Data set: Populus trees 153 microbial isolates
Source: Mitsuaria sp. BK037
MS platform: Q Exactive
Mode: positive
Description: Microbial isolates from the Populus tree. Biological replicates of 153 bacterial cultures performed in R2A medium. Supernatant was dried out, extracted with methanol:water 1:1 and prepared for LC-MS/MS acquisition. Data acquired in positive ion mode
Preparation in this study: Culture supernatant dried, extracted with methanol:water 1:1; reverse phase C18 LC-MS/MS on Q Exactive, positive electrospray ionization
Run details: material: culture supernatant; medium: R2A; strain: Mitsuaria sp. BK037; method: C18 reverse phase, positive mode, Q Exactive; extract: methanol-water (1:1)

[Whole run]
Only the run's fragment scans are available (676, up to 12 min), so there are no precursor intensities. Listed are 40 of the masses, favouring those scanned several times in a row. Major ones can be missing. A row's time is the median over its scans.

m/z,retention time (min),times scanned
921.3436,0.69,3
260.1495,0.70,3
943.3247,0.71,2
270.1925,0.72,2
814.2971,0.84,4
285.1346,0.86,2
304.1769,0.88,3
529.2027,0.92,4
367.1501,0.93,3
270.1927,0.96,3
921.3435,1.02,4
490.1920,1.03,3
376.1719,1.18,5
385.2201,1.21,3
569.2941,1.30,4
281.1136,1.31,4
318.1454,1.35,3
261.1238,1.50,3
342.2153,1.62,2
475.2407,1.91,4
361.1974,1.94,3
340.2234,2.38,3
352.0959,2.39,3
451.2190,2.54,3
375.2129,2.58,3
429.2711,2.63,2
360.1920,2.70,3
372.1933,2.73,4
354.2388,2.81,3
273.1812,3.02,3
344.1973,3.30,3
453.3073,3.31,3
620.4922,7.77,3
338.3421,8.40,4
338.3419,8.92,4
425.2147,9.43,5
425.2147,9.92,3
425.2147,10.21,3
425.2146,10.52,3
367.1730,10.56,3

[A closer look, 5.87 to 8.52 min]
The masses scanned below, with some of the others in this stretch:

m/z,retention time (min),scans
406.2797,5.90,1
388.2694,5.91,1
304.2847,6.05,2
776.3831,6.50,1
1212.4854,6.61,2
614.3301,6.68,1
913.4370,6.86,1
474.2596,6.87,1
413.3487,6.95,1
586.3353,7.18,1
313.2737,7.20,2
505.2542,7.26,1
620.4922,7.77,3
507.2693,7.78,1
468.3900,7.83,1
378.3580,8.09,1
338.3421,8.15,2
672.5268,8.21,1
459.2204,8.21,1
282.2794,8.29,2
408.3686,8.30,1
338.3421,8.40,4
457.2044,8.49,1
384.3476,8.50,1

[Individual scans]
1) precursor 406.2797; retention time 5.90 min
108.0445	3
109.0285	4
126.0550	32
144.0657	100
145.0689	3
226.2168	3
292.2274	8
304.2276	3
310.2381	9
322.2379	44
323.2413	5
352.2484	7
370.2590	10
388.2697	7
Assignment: C20H40NO7+; most likely C20H39NO7 as [M+H]+. No structure assigned. Confidence 0.96.
Annotated peaks:
  126.0550: C6H8NO2+
  144.0657: C6H10NO3+
  292.2274: C18H30NO2+
  310.2381: C18H32NO3+
  322.2379: C19H32NO3+
  352.2484: C20H34NO4+ loss of 3 H2O
  370.2590: C20H36NO5+ loss of 2 H2O
  388.2697: C20H38NO6+ loss of H2O
Ranked candidates for C20H39NO7 [M+H]+:
  15% CCCCCCCCCCCC(O)CC(=O)NC(C=O)C(O)C(O)C(O)CO
  6% CCCCCCCCCCCC(O)CC(=O)NC1C(O)OC(CO)C(O)C1O (in silico)
  4% CCCCCCCCCCCCC(O)C(=O)NC(C=O)C(O)C(O)C(O)CO
  75% other

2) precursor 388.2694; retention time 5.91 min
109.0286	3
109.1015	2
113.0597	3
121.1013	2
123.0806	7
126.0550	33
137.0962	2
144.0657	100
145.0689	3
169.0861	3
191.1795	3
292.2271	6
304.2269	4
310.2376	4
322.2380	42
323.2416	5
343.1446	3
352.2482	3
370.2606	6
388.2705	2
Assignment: Comes out with scan 1, and together they fit one molecule, C20H39NO7, as [M+H]+ there and [M+H-H2O]+ here. So this ion is probably C20H38NO6+.
Annotated peaks:
  123.0806: C8H11O+
  126.0550: C6H8NO2+
  144.0657: C6H10NO3+
  292.2271: C18H30NO2+
  304.2269: C19H30NO2+
  310.2376: C18H32NO3+ loss of C2H6O3
  322.2380: C19H32NO3+
  370.2606: C20H36NO5+ loss of H2O
  388.2705: precursor
Ranked candidates for C20H39NO7 [M+H-H2O]+:
  22% CCCCCCCCCCCC(O)CC(=O)NC(C=O)C(O)C(O)C(O)CO
  11% CCCCCCCCCCCC(O)CC(=O)NC1C(O)OC(CO)C(O)C1O (in silico)
  67% other

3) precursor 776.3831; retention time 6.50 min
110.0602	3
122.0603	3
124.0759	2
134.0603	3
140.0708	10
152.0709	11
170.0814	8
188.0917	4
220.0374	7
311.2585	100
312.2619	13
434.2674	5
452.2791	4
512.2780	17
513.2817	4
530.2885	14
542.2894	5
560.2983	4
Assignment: Fragments with one fitting formula: 170.0814 C8H12NO3+, 152.0709 C8H10NO2+, 140.0708 C7H10NO2+.

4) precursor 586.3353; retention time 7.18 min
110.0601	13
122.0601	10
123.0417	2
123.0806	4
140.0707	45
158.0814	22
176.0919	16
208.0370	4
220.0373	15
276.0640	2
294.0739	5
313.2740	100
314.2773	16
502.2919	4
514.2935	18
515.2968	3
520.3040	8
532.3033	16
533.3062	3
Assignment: C26H53NO11P+; most likely C26H52NO11P as [M+H]+. No structure assigned. Confidence 0.77. Class: Glycerophospholipids.
Annotated peaks:
  110.0601: C6H8NO+
  122.0601: C7H8NO+
  140.0707: C7H10NO2+
  158.0814: C7H12NO3+
  176.0919: C7H14NO4+
  220.0373: C7H11NO5P+
  294.0739: C10H17NO7P+
  313.2740: C19H37O3+
  502.2919: C25H45NO7P+
  514.2935: C26H45NO7P+
  520.3040: C25H47NO8P+
  532.3033: C26H47NO8P+ loss of 3 H2O

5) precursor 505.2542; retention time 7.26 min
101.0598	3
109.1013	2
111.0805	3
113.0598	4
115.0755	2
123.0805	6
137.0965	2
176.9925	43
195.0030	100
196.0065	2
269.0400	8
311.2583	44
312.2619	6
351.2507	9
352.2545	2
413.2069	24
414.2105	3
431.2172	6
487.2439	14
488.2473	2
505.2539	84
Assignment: [M+Na]+ of LPG 16:1, C22H43O9P. Confidence 0.96.
Annotated peaks:
  123.0805: C8H11O+
  176.9925: C3H7NaO5P+
  195.0030: C3H9NaO6P+
  269.0400: C6H15NaO8P+
  311.2583: C19H35O3+
  351.2507: C19H36NaO4+
  413.2069: C19H35NaO6P+ loss of C3H8O3
  431.2172: C19H37NaO7P+ loss of C3H6O2
  487.2439: C22H41NaO8P+ loss of H2O
  505.2539: precursor

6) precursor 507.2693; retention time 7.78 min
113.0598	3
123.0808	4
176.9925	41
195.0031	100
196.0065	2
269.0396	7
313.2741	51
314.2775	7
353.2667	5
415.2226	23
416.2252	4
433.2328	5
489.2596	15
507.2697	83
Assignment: [M+Na]+ of LPG 16:0, C22H45O9P. Confidence 0.92.
Annotated peaks:
  176.9925: C3H7NaO5P+
  195.0031: C3H9NaO6P+
  313.2741: C19H37O3+
  353.2667: C19H38NaO4+
  415.2226: C19H37NaO6P+ loss of C3H8O3
  433.2328: C19H39NaO7P+ loss of C3H6O2
  489.2596: C22H43NaO8P+ loss of H2O
  507.2697: precursor

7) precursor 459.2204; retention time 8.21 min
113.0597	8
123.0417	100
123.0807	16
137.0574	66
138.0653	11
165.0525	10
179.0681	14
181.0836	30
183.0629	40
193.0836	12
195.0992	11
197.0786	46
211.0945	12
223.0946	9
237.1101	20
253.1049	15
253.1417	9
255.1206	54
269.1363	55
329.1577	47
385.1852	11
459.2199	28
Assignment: Ion formula C20H36NaO10+; adduct and structure open. Another ion of the same compound would help confirm this. Confidence 0.90.
Annotated peaks:
  113.0597: C6H9O2+
  123.0417: C5H8NaO2+
  123.0807: C8H11O+
  137.0574: C6H10NaO2+
  165.0525: C7H10NaO3+
  179.0681: C8H12NaO3+
  181.0836: C8H14NaO3+
  183.0629: C7H12NaO4+
  193.0836: C9H14NaO3+
  195.0992: C9H16NaO3+
  197.0786: C8H14NaO4+
  211.0945: C9H16NaO4+
  223.0946: C10H16NaO4+
  237.1101: C11H18NaO4+
  253.1049: C11H18NaO5+
  253.1417: C12H22NaO4+
  255.1206: C11H20NaO5+
  269.1363: C12H22NaO5+
  329.1577: C14H26NaO7+
  385.1852: C19H29O8+
  459.2199: precursor

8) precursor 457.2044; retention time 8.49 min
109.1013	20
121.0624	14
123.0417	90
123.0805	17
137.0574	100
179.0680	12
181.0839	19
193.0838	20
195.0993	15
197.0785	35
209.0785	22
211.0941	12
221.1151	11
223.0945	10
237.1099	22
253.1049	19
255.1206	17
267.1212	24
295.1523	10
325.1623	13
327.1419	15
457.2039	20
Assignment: C20H34NaO10+; most likely C20H34O10 as [M+Na]+. No structure assigned. Confidence 0.84.
Annotated peaks:
  109.1013: C8H13+
  121.0624: C6H10NaO+
  123.0417: C5H8NaO2+
  123.0805: C8H11O+
  137.0574: C6H10NaO2+
  179.0680: C8H12NaO3+
  181.0839: C8H14NaO3+
  193.0838: C9H14NaO3+
  195.0993: C9H16NaO3+
  197.0785: C8H14NaO4+
  209.0785: C9H14NaO4+
  211.0941: C9H16NaO4+
  221.1151: C11H18NaO3+
  223.0945: C10H16NaO4+
  237.1099: C11H18NaO4+
  253.1049: C11H18NaO5+
  255.1206: C11H20NaO5+
  267.1212: C12H20NaO5+
  295.1523: C14H24NaO5+
  325.1623: C15H26NaO6+
  327.1419: C14H24NaO7+
  457.2039: precursor

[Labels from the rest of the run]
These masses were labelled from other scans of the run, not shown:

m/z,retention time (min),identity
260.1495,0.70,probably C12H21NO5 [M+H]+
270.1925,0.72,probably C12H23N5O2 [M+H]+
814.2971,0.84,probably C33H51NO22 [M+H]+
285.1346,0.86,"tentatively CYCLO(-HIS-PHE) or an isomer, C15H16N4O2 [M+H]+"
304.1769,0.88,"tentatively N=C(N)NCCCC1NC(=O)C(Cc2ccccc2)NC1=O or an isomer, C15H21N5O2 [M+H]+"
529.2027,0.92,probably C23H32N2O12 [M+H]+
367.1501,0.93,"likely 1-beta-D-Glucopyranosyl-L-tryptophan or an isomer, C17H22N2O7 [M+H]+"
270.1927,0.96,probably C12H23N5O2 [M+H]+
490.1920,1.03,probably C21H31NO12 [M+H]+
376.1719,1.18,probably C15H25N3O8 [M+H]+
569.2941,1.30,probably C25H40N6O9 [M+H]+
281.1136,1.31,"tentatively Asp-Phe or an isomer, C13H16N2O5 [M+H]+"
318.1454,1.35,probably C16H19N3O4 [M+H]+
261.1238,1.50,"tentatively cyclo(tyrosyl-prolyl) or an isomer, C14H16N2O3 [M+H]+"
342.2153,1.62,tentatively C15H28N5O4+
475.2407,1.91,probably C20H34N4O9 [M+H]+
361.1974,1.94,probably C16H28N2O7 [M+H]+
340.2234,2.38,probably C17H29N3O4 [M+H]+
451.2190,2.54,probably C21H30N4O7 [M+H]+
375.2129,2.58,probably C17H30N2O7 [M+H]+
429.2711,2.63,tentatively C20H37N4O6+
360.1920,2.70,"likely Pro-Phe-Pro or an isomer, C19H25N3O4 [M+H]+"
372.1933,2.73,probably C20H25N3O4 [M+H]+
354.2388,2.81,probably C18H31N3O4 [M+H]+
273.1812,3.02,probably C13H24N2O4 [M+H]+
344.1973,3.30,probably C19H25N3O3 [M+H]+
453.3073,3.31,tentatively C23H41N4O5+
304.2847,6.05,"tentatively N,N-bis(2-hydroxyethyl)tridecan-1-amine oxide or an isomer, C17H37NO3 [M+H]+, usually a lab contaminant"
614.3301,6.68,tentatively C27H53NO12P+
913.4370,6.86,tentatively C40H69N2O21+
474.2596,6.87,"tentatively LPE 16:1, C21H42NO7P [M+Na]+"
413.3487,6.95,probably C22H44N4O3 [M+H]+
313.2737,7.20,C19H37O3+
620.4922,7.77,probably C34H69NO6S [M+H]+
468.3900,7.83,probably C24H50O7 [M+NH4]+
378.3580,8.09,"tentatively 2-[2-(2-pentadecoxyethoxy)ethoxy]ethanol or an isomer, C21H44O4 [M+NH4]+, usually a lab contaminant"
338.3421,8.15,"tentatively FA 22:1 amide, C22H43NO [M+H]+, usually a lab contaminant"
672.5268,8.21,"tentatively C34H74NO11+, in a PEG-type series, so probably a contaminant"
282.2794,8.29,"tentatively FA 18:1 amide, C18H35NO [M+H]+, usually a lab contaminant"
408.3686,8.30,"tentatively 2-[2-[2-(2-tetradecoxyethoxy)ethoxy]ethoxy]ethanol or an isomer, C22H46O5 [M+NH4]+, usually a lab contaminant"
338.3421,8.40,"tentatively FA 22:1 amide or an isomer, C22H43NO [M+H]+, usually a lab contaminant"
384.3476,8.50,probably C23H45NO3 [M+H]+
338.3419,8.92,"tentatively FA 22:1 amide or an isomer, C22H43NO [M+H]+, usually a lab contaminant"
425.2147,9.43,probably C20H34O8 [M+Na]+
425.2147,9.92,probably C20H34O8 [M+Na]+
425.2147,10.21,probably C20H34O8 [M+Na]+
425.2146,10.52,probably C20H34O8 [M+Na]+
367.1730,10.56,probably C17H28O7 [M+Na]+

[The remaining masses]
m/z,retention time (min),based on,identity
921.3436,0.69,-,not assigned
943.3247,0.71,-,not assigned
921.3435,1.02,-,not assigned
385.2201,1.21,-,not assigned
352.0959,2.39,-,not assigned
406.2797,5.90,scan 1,probably C20H39NO7 [M+H]+
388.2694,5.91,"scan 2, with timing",probably [M+H-H2O]+ of the molecule that gives 406.2797 (C20H39NO7)
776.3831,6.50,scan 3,not assigned
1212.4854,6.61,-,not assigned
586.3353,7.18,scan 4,probably C26H52NO11P [M+H]+
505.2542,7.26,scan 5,"LPG 16:1, C22H43O9P [M+Na]+"
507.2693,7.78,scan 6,"LPG 16:0, C22H45O9P [M+Na]+"
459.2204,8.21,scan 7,probably C20H36NaO10+
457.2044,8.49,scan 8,probably C20H34O10 [M+Na]+

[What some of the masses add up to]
- At 5.90 min, 2 masses probably come from one molecule, C20H39NO7: 406.2797 [M+H]+ and 388.2694 [M+H-H2O]+.